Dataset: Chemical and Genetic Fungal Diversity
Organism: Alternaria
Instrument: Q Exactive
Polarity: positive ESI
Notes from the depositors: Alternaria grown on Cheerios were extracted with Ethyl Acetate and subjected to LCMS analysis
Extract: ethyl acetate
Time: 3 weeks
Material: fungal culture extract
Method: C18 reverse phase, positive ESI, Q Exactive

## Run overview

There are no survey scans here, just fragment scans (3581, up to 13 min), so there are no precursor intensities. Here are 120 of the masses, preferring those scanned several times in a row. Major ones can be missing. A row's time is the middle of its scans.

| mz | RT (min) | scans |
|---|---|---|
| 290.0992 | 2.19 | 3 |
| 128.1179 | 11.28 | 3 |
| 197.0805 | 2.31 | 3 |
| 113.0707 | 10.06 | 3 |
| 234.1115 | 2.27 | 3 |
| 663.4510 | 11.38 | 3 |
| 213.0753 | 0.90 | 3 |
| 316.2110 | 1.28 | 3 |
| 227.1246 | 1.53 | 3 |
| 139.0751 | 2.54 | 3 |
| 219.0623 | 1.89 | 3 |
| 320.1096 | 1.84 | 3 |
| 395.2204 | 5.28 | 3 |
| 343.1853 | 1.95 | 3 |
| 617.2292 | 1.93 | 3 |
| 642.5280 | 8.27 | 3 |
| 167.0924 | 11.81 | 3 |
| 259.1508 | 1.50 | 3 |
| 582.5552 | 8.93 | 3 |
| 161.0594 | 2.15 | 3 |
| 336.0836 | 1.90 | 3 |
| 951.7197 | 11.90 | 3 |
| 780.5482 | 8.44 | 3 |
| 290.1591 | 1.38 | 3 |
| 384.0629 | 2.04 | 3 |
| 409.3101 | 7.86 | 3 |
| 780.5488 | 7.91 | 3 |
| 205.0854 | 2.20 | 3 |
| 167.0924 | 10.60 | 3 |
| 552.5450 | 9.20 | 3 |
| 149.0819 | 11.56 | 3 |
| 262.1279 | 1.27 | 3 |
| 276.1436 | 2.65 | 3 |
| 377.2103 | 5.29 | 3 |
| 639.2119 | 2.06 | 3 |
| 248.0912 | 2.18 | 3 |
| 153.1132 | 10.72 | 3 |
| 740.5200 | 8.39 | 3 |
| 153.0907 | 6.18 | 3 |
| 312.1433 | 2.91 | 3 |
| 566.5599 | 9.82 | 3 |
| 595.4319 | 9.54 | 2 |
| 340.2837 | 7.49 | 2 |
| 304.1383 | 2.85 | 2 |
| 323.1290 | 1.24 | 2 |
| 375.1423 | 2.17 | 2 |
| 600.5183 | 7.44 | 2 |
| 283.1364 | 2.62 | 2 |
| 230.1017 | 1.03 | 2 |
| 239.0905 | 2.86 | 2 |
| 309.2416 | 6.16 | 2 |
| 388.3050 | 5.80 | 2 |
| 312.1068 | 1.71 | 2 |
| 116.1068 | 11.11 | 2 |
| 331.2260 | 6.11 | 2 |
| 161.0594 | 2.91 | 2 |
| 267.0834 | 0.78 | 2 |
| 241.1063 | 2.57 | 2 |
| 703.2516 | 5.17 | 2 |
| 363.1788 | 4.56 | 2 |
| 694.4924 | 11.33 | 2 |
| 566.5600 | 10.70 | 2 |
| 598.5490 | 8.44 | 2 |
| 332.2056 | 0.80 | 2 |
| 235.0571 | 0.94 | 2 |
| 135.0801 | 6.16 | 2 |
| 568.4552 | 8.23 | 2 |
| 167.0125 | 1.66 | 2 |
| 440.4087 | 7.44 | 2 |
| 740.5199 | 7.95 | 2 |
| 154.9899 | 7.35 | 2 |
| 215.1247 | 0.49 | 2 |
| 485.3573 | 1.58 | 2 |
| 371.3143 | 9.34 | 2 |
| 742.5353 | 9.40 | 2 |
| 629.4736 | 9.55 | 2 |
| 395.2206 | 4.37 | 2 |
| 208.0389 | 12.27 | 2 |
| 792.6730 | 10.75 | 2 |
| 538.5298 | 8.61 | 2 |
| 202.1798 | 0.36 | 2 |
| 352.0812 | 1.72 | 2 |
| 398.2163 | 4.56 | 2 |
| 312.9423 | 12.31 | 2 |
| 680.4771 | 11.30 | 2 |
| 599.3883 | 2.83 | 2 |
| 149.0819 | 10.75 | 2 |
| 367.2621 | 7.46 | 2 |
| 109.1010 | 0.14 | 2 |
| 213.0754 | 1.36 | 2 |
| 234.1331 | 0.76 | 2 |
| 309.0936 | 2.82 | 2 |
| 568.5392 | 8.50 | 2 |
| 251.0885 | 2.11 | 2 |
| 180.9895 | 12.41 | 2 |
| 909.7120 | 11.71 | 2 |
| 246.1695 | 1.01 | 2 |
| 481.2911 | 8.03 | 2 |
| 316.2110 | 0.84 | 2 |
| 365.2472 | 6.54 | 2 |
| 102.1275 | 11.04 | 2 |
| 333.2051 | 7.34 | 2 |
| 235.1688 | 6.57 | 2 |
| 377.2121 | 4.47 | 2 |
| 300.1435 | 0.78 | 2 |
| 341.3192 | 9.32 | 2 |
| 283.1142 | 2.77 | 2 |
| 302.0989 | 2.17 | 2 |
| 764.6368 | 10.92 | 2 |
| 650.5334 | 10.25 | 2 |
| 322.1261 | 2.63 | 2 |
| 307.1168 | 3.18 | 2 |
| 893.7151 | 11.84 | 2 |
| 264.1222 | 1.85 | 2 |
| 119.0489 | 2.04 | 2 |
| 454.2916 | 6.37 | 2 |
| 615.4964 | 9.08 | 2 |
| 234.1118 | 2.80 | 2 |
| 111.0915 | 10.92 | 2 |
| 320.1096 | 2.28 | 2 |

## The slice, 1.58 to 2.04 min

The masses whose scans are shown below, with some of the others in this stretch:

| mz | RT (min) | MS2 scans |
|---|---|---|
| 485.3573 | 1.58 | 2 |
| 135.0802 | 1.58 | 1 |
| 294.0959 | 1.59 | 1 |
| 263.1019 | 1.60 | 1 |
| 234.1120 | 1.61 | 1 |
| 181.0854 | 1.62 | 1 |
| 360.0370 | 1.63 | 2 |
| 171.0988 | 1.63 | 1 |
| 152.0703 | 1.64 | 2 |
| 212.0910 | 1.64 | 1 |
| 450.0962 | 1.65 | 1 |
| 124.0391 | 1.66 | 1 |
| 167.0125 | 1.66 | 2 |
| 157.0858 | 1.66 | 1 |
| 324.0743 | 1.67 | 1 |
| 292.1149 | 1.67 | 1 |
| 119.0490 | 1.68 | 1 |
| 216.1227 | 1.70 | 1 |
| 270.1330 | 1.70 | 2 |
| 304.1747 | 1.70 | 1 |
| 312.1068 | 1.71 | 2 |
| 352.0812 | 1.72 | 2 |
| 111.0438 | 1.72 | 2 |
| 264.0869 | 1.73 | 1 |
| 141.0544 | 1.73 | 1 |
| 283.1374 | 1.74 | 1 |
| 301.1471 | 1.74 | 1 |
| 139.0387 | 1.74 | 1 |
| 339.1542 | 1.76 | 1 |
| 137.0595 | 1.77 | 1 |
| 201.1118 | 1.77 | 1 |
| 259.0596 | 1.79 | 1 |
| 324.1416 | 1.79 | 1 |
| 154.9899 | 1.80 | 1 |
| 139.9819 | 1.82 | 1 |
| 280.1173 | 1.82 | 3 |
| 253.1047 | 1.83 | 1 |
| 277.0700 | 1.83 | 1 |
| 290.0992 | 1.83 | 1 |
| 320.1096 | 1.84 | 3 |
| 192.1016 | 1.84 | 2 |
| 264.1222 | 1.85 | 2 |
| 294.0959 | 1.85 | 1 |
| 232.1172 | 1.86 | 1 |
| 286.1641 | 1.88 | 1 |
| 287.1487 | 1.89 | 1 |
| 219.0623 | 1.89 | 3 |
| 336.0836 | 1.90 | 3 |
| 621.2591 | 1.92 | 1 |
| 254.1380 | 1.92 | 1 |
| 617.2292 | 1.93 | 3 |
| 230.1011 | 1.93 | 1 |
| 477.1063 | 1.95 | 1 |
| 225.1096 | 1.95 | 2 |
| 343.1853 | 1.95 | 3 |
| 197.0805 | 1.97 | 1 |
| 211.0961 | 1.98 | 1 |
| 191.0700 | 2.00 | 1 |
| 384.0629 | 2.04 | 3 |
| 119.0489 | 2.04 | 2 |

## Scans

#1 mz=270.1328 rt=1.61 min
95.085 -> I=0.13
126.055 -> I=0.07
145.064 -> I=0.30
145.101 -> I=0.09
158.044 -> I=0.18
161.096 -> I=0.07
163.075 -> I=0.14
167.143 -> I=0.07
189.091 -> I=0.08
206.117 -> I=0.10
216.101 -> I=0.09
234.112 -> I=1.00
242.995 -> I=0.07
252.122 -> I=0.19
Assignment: C13H20NO5+; most likely C13H19NO5 as [M+H]+. No structure assigned. Estimated probability 0.87.
Peak assignments: 95.085 = C7H11+; 126.055 = C6H8NO2+; 145.064 = C10H9O+; 145.101 = C11H13+; 158.044 = C6H8NO4+; 161.096 = C11H13O+; 163.075 = C10H11O2+; 167.143 = C11H19O+; 189.091 = C12H13O2+; 206.117 = C12H16NO2+; 216.101 = C13H14NO2+; 234.112 = C13H16NO3+; 252.122 = C13H18NO4+

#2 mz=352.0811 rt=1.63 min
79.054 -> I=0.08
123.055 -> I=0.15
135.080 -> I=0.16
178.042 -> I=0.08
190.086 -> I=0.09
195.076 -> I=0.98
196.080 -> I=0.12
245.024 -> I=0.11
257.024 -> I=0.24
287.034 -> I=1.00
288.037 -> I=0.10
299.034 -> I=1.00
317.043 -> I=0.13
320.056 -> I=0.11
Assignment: Tentatively CC(=O)Nc1ccc(C(O)C(CO)NC(=O)C(Cl)Cl)cc1 (C13H16Cl2N2O4, [M+NH4]+). Estimated probability 0.61. Class: Benzene and substituted derivatives.
Peak assignments: 79.054 = C6H7+; 123.055 = C6H7N2O+; 135.080 = C9H11O+; 178.042 = C10H9ClN+; 190.086 = C11H12NO2+; 195.076 = C9H11N2O3+; 245.024 = C10H11Cl2N2O+; 257.024 = C11H11Cl2N2O+; 287.034 = C12H13Cl2N2O2+; 299.034 = C13H13Cl2N2O2+; 320.056 = C12H16Cl2N3O3+
Chance of each structure for C13H16Cl2N2O4 [M+NH4]+: CC(=O)Nc1ccc(C(O)C(CO)NC(=O)C(Cl)Cl)cc1 0.61; CC(=O)Nc1cccc(C(O)C(CO)NC(=O)C(Cl)Cl)c1 (in silico) 0.03; other 0.36

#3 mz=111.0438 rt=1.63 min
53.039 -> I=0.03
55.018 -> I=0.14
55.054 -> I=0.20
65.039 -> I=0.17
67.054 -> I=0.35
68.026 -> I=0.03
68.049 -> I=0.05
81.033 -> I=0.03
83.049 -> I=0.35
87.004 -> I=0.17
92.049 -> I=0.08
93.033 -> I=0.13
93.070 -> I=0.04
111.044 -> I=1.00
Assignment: Ion formula C6H7O2+; adduct and structure open. Estimated probability 1.00.
Peak assignments: 53.039 = C4H5+; 55.018 = C3H3O+; 55.054 = C4H7+; 65.039 = C5H5+; 67.054 = C5H7+; 81.033 = C5H5O+; 83.049 = C5H7O+; 93.033 = C6H5O+; 111.044 = C6H7O2+ (precursor)

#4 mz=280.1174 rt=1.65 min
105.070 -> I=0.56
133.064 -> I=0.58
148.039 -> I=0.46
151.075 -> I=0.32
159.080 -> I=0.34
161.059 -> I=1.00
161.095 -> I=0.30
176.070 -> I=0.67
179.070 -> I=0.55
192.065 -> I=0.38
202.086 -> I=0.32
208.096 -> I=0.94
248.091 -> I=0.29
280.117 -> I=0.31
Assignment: Ion formula C14H18NO5+; adduct and structure open. Estimated probability 0.99.
Peak assignments: 105.070 = C8H9+; 133.064 = C9H9O+; 148.039 = C8H6NO2+; 151.075 = C9H11O2+; 159.080 = C11H11O+; 161.059 = C10H9O2+; 161.095 = C11H13O+; 176.070 = C10H10NO2+; 179.070 = C10H11O3+; 192.065 = C10H10NO3+; 202.086 = C12H12NO2+; 208.096 = C11H14NO3+; 248.091 = C13H14NO4+; 280.117 = C14H18NO5+ (precursor)
Chance of each structure: C=C1C(O)C2(C(=O)N1OC)C(=CCC)C=CC(=O)C2O as [M+H]+ 0.32; CCC=C1C=CC(=O)C(O)C12C(=O)N(OC)C1(C)OC21 as [M+H]+ 0.08; CC=CC1C=CC(=O)C(O)C12C(=O)N(OC)C(C)(O)C2O as [M+H-H2O]+ 0.04; other 0.56

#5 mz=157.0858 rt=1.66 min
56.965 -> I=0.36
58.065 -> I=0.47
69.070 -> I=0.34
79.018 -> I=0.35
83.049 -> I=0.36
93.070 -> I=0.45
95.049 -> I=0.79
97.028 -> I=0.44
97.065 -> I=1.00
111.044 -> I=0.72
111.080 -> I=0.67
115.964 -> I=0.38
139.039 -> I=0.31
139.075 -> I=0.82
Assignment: Mass differences fit H2O to 139.075, CH2O2 to 111.080, C2H6O to 111.044, C2H4O2 to 97.065. Fragments with one fitting formula: 139.075 C8H11O2+, 111.080 C7H11O+, 111.044 C6H7O2+, 97.065 C6H9O+, 97.028 C5H5O2+, 95.049 C6H7O+, 93.070 C7H9+, 83.049 C5H7O+, 69.070 C5H9+.

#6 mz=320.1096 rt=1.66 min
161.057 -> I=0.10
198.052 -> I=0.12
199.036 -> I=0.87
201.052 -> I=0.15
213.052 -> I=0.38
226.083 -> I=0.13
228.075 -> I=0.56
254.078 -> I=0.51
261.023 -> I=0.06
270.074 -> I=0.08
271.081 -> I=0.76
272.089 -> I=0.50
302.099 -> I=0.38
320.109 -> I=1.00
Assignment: C14H19NNaO6+; most likely C14H19NO6 as [M+Na]+. No structure assigned. Estimated probability 0.79.
Peak assignments: 161.057 = C8H10NaO2+; 198.052 = C10H9NNaO2+; 199.036 = C10H8NaO3+; 201.052 = C10H10NaO3+; 213.052 = C11H10NaO3+; 226.083 = C12H13NNaO2+; 228.075 = C12H13NaO3+•; 272.089 = C13H15NNaO4+; 302.099 = C14H17NNaO5+; 320.109 = C14H19NNaO6+ (precursor)

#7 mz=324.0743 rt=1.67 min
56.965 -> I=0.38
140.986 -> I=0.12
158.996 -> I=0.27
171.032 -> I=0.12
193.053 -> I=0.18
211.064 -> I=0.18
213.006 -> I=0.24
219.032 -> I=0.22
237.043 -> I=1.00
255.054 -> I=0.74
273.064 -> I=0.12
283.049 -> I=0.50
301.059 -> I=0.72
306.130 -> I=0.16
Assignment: Reads as metal adduct ion. Estimated probability 0.71.

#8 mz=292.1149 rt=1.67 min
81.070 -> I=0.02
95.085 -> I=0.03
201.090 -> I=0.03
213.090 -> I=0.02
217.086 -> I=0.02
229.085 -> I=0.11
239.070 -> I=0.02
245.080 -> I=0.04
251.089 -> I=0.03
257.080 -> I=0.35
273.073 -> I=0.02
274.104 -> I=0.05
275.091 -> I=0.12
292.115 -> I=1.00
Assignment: Comes out with scan 1, and the two masses fit one molecule, C13H19NO5, as [M+H]+ there and [M+Na]+ here. So this ion is probably C13H19NNaO5+.

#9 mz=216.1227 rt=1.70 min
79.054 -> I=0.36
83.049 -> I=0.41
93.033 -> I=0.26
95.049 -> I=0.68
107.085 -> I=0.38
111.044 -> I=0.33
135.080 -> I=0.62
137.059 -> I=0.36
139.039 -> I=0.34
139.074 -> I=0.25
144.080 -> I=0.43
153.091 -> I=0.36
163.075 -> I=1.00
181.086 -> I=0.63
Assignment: Ion formula C10H18NO4+; adduct and structure open. Estimated probability 1.00.
Peak assignments: 79.054 = C6H7+; 83.049 = C5H7O+; 93.033 = C6H5O+; 95.049 = C6H7O+; 107.085 = C8H11+; 111.044 = C6H7O2+; 135.080 = C9H11O+; 137.059 = C8H9O2+; 139.039 = C7H7O3+; 153.091 = C9H13O2+; 163.075 = C10H11O2+; 181.086 = C10H13O3+

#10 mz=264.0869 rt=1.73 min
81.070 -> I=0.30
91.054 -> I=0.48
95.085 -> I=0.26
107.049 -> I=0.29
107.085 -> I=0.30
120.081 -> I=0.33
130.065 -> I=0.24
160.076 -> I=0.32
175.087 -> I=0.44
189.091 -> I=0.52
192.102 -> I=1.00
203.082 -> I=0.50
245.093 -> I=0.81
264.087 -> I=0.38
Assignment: Fragments with one fitting formula: 130.065 C9H8N+, 120.081 C8H10N+, 107.085 C8H11+, 107.049 C7H7O+, 95.085 C7H11+, 91.054 C7H7+, 81.070 C6H9+. Often a marker: 130.065 (indole methylene), 120.081 (phenylalanine immonium), 91.054 (benzyl or tropylium); isomers are possible.

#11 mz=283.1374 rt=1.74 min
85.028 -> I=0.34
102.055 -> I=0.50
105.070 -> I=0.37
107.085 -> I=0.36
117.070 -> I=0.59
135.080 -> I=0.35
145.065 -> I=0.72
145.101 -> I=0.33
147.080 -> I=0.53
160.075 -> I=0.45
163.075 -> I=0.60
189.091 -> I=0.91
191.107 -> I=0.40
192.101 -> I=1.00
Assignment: Fragments with one fitting formula: 145.101 C11H13+, 135.080 C9H11O+, 117.070 C9H9+, 107.085 C8H11+, 105.070 C8H9+, 102.055 C4H8NO2+, 85.028 C4H5O2+.

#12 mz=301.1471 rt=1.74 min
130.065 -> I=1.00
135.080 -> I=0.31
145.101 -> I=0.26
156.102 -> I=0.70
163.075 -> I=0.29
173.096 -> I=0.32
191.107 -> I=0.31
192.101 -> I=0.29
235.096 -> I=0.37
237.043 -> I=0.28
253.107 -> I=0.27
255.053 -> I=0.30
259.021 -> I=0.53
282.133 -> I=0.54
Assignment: Fragments with one fitting formula: 145.101 C11H13+, 135.080 C9H11O+, 130.065 C9H8N+. Often a marker: 130.065 (indole methylene); isomers are possible.

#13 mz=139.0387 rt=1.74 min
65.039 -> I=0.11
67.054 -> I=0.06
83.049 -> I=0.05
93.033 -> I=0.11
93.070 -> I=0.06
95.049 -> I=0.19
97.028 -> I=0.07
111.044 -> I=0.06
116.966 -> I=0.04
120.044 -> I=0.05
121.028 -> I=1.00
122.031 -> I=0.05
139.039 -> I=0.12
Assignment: Ion formula C7H7O3+; adduct and structure open. Estimated probability 1.00.
Peak assignments: 65.039 = C5H5+; 67.054 = C5H7+; 83.049 = C5H7O+; 93.033 = C6H5O+; 95.049 = C6H7O+; 97.028 = C5H5O2+; 111.044 = C6H7O2+; 121.028 = C7H5O2+; 139.039 = C7H7O3+ (precursor)

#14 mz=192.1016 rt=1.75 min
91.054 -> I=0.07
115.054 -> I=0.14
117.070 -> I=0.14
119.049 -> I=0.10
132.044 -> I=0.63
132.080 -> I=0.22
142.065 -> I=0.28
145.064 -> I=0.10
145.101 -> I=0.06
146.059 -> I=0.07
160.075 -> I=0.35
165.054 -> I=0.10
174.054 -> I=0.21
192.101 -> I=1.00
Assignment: Ion formula C11H14NO2+; adduct and structure open. Estimated probability 0.98.
Peak assignments: 91.054 = C7H7+; 115.054 = C9H7+; 117.070 = C9H9+; 119.049 = C8H7O+; 132.044 = C8H6NO+; 132.080 = C9H10N+; 142.065 = C10H8N+; 145.064 = C10H9O+; 146.059 = C9H8NO+; 160.075 = C10H10NO+; 192.101 = C11H14NO2+ (precursor)

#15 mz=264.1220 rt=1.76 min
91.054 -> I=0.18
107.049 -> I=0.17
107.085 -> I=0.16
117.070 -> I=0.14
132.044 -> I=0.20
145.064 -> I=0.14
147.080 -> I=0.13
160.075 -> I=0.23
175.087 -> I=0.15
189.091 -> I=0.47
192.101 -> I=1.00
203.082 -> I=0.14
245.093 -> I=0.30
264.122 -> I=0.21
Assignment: Ion formula C14H18NO4+; adduct and structure open. Estimated probability 0.99.
Peak assignments: 91.054 = C7H7+; 107.049 = C7H7O+; 107.085 = C8H11+; 117.070 = C9H9+; 132.044 = C8H6NO+; 145.064 = C10H9O+; 147.080 = C10H11O+; 160.075 = C10H10NO+; 189.091 = C12H13O2+; 192.101 = C11H14NO2+; 264.122 = C14H18NO4+ (precursor)

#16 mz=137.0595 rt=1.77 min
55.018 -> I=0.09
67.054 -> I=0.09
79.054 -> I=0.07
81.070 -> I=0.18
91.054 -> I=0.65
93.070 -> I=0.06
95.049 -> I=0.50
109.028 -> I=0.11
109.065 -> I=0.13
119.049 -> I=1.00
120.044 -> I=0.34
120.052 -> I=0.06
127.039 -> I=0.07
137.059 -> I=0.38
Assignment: Ion formula C8H9O2+; adduct and structure open. Estimated probability 1.00.
Peak assignments: 55.018 = C3H3O+; 67.054 = C5H7+; 79.054 = C6H7+; 81.070 = C6H9+; 91.054 = C7H7+; 93.070 = C7H9+; 95.049 = C6H7O+; 109.028 = C6H5O2+; 109.065 = C7H9O+; 119.049 = C8H7O+; 137.059 = C8H9O2+ (precursor)

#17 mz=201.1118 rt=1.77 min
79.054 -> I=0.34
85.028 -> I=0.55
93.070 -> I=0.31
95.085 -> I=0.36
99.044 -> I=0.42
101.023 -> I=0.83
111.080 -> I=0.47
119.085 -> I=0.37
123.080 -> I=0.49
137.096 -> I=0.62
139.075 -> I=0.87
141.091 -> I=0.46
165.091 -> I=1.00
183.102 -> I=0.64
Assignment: Ion formula C10H17O4+; adduct and structure open. Estimated probability 1.00.
Peak assignments: 79.054 = C6H7+; 85.028 = C4H5O2+; 93.070 = C7H9+; 95.085 = C7H11+; 99.044 = C5H7O2+; 101.023 = C4H5O3+; 111.080 = C7H11O+; 119.085 = C9H11+; 123.080 = C8H11O+; 137.096 = C9H13O+; 139.075 = C8H11O2+; 141.091 = C8H13O2+; 165.091 = C10H13O2+; 183.102 = C10H15O3+

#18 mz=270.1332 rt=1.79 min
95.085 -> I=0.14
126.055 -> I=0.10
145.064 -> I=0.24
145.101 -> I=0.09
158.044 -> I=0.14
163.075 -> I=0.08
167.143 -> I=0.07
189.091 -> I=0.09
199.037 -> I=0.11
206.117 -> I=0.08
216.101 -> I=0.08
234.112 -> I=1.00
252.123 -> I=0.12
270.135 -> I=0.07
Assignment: C13H20NO5+; most likely C13H19NO5 as [M+H]+. No structure assigned. Estimated probability 0.88.
Peak assignments: 95.085 = C7H11+; 126.055 = C6H8NO2+; 145.064 = C10H9O+; 145.101 = C11H13+; 158.044 = C6H8NO4+; 163.075 = C10H11O2+; 167.143 = C11H19O+; 189.091 = C12H13O2+; 206.117 = C12H16NO2+; 216.101 = C13H14NO2+; 234.112 = C13H16NO3+; 252.123 = C13H18NO4+; 270.135 = C13H20NO5+ (precursor)

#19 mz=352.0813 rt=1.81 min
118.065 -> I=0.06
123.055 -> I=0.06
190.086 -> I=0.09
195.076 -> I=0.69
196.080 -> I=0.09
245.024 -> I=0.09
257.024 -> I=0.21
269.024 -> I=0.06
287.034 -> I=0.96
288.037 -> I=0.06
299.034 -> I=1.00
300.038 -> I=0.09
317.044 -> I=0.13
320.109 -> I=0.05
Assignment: Tentatively CC(=O)Nc1ccc(C(O)C(CO)NC(=O)C(Cl)Cl)cc1 (C13H16Cl2N2O4, [M+NH4]+). Estimated probability 0.65. Class: Benzene and substituted derivatives.
Peak assignments: 118.065 = C8H8N+; 123.055 = C6H7N2O+; 190.086 = C11H12NO2+; 195.076 = C9H11N2O3+; 245.024 = C10H11Cl2N2O+; 257.024 = C11H11Cl2N2O+; 269.024 = C12H11Cl2N2O+; 287.034 = C12H13Cl2N2O2+; 299.034 = C13H13Cl2N2O2+; 317.044 = C13H15Cl2N2O3+
Chance of each structure for C13H16Cl2N2O4 [M+NH4]+: CC(=O)Nc1ccc(C(O)C(CO)NC(=O)C(Cl)Cl)cc1 0.65; CC(=O)Nc1cccc(C(O)C(CO)NC(=O)C(Cl)Cl)c1 (in silico) 0.03; other 0.32

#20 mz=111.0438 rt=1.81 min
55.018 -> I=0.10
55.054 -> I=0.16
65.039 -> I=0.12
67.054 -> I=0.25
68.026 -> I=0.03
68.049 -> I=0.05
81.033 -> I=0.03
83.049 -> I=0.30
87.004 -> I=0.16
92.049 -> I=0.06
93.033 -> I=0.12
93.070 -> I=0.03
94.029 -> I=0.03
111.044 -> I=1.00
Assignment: Ion formula C6H7O2+; adduct and structure open. Estimated probability 1.00.
Peak assignments: 55.018 = C3H3O+; 55.054 = C4H7+; 65.039 = C5H5+; 67.054 = C5H7+; 81.033 = C5H5O+; 83.049 = C5H7O+; 93.033 = C6H5O+; 111.044 = C6H7O2+ (precursor)

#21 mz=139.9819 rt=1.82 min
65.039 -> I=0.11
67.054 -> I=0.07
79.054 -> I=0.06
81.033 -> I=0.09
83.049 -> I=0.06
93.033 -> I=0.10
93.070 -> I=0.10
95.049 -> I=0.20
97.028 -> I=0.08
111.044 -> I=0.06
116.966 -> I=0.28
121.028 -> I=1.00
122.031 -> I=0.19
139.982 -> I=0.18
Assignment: Not annotated.

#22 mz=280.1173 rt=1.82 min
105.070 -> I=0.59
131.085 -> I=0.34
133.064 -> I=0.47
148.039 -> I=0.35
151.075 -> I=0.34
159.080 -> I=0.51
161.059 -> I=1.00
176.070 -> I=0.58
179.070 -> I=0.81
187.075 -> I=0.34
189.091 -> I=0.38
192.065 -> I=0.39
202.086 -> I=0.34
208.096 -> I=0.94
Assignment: Ion formula C14H18NO5+; adduct and structure open. Estimated probability 0.99.
Peak assignments: 105.070 = C8H9+; 131.085 = C10H11+; 133.064 = C9H9O+; 148.039 = C8H6NO2+; 151.075 = C9H11O2+; 159.080 = C11H11O+; 161.059 = C10H9O2+; 176.070 = C10H10NO2+; 179.070 = C10H11O3+; 187.075 = C12H11O2+; 189.091 = C12H13O2+; 192.065 = C10H10NO3+; 202.086 = C12H12NO2+; 208.096 = C11H14NO3+

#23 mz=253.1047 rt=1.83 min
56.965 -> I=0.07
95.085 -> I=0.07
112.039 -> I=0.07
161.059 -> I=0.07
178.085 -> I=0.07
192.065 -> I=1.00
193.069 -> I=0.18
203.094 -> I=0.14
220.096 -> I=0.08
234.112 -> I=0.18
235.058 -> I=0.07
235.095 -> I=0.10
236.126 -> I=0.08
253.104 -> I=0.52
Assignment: Tentative composition C11H18NaO5+. This ion alone may not settle the call. Some main peaks are unassigned, so the spectrum may be mixed.

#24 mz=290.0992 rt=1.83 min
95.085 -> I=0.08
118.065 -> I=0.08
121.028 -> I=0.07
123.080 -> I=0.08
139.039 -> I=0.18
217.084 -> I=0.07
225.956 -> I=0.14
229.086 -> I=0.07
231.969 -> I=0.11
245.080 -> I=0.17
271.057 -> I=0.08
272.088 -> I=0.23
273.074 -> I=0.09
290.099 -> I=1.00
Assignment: Ion formula C13H17NNaO5+; adduct and structure open. Estimated probability 0.95.
Peak assignments: 95.085 = C7H11+; 118.065 = C8H8N+; 121.028 = C7H5O2+; 123.080 = C8H11O+; 139.039 = C7H7O3+; 217.084 = C13H13O3+; 272.088 = C13H15NNaO4+; 273.074 = C13H14NaO5+; 290.099 = C13H17NNaO5+ (precursor)

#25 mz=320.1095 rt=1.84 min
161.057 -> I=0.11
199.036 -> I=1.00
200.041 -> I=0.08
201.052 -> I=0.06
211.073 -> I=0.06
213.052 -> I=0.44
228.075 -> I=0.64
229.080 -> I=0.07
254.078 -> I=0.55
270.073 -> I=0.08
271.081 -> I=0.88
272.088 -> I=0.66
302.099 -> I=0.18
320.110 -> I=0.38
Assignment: C14H19NNaO6+; most likely C14H19NO6 as [M+Na]+. No structure assigned. Estimated probability 0.81.
Peak assignments: 161.057 = C8H10NaO2+; 199.036 = C10H8NaO3+; 201.052 = C10H10NaO3+; 211.073 = C12H12NaO2+; 213.052 = C11H10NaO3+; 228.075 = C12H13NaO3+•; 272.088 = C13H15NNaO4+; 302.099 = C14H17NNaO5+; 320.110 = C14H19NNaO6+ (precursor)

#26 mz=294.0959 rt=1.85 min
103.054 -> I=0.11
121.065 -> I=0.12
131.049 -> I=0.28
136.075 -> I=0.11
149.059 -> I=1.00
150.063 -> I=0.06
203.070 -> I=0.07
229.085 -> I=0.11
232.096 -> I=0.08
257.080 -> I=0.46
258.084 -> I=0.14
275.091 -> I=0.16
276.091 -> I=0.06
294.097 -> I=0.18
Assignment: Tentative composition C14H16NO6+. This ion alone may not settle the call. Estimated probability 0.73.
Peak assignments: 103.054 = C8H7+; 121.065 = C8H9O+; 131.049 = C9H7O+; 136.075 = C8H10NO+; 149.059 = C9H9O2+; 203.070 = C12H11O3+; 232.096 = C13H14NO3+; 294.097 = C14H16NO6+ (precursor)

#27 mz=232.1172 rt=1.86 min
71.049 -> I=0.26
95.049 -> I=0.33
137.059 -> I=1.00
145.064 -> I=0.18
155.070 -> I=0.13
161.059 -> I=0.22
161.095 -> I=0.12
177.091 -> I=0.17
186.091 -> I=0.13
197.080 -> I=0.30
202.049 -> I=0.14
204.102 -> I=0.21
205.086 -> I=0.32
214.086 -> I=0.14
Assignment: Ion formula C10H18NO5+; adduct and structure open. Estimated probability 0.92.
Peak assignments: 71.049 = C4H7O+; 95.049 = C6H7O+; 137.059 = C8H9O2+; 155.070 = C8H11O3+; 161.059 = C10H9O2+; 197.080 = C10H13O4+

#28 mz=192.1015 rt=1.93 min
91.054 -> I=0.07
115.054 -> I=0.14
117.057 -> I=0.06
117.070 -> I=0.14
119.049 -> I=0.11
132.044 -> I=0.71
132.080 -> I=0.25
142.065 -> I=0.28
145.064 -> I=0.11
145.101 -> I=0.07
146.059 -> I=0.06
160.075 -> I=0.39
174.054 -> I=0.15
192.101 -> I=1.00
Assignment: Ion formula C11H14NO2+; adduct and structure open. Estimated probability 0.98.
Peak assignments: 91.054 = C7H7+; 115.054 = C9H7+; 117.070 = C9H9+; 119.049 = C8H7O+; 132.044 = C8H6NO+; 132.080 = C9H10N+; 142.065 = C10H8N+; 145.064 = C10H9O+; 146.059 = C9H8NO+; 160.075 = C10H10NO+; 192.101 = C11H14NO2+ (precursor)

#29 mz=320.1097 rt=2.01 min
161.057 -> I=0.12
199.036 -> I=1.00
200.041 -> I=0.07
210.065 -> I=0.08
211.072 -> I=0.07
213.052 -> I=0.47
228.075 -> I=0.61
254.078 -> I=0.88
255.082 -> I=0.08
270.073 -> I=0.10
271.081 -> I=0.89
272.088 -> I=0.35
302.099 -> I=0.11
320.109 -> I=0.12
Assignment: C14H19NNaO6+; most likely C14H19NO6 as [M+Na]+. No structure assigned. Estimated probability 0.81.
Peak assignments: 161.057 = C8H10NaO2+; 199.036 = C10H8NaO3+; 211.072 = C12H12NaO2+; 213.052 = C11H10NaO3+; 228.075 = C12H13NaO3+•; 272.088 = C13H15NNaO4+; 302.099 = C14H17NNaO5+; 320.109 = C14H19NNaO6+ (precursor)

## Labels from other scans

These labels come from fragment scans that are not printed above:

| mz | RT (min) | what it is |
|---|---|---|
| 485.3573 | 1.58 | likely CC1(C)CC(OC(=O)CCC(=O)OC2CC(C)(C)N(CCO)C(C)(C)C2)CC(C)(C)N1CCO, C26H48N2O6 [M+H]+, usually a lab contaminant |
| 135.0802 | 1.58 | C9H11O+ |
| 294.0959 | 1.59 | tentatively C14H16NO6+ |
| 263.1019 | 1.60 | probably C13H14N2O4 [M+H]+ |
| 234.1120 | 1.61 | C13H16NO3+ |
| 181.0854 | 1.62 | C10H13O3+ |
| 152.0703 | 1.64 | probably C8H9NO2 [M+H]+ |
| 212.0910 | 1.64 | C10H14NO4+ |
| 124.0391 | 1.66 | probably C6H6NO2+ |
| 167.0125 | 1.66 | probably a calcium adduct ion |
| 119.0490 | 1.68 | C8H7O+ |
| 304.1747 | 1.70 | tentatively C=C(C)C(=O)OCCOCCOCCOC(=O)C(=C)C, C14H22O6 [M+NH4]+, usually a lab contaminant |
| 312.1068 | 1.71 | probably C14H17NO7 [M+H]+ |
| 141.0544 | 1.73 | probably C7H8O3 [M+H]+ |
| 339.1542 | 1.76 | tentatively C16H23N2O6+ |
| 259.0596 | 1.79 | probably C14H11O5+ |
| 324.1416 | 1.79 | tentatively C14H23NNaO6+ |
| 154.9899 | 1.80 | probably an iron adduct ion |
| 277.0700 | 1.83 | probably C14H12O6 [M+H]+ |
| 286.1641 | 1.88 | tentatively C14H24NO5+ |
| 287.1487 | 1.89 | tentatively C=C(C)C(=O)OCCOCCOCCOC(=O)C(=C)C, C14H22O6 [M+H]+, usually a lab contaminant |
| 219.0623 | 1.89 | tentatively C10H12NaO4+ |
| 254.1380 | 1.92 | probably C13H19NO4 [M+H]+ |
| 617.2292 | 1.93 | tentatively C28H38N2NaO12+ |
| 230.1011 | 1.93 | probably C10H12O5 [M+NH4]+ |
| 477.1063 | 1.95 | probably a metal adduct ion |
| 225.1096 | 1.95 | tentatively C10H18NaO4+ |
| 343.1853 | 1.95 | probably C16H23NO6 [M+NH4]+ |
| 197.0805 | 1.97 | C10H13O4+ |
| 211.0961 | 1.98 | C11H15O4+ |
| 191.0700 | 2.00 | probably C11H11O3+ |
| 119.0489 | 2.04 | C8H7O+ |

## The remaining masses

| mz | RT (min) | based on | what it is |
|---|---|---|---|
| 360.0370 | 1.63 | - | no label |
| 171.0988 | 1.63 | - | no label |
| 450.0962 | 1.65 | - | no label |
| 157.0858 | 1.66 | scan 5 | no label |
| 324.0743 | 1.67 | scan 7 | probably a metal adduct ion |
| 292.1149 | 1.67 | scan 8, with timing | probably [M+Na]+ of the molecule that gives 270.1330 (C13H19NO5) |
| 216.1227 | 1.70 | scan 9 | C10H18NO4+ |
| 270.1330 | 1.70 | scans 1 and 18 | probably C13H19NO5 [M+H]+ |
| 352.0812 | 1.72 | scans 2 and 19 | tentatively CC(=O)Nc1ccc(C(O)C(CO)NC(=O)C(Cl)Cl)cc1, C13H16Cl2N2O4 [M+NH4]+ |
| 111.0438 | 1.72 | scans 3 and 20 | C6H7O2+ |
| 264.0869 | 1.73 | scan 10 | no label |
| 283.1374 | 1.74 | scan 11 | no label |
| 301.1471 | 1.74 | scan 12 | no label |
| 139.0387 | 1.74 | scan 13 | C7H7O3+ |
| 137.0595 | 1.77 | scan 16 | C8H9O2+ |
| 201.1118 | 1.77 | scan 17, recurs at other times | C10H17O4+ (perhaps background, or a peak's tail) |
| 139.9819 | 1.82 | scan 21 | no label |
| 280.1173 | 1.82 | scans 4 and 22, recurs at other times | C14H18NO5+ (perhaps background, or a peak's tail) |
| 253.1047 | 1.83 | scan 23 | tentatively C11H18NaO5+ (the spectrum may be mixed) |
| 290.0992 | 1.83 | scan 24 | C13H17NNaO5+ |
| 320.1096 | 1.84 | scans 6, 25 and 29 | probably C14H19NO6 [M+Na]+ |
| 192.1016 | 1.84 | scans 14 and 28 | C11H14NO2+ |
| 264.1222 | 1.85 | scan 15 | C14H18NO4+ |
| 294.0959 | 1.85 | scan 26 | tentatively C14H16NO6+ |
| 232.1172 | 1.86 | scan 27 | C10H18NO5+ |
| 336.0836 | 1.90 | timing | probably [M+K]+ of the molecule that gives 320.1096 (C14H19NO6) |
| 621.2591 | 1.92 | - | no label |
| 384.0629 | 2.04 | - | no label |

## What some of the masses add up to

- At 1.70 min, 2 masses probably come from one molecule, C13H19NO5: 270.1330 [M+H]+ and 292.1149 [M+Na]+.
- At 1.84 min, 2 masses probably come from one molecule, C14H19NO6: 320.1096 [M+Na]+ and 336.0836 [M+K]+.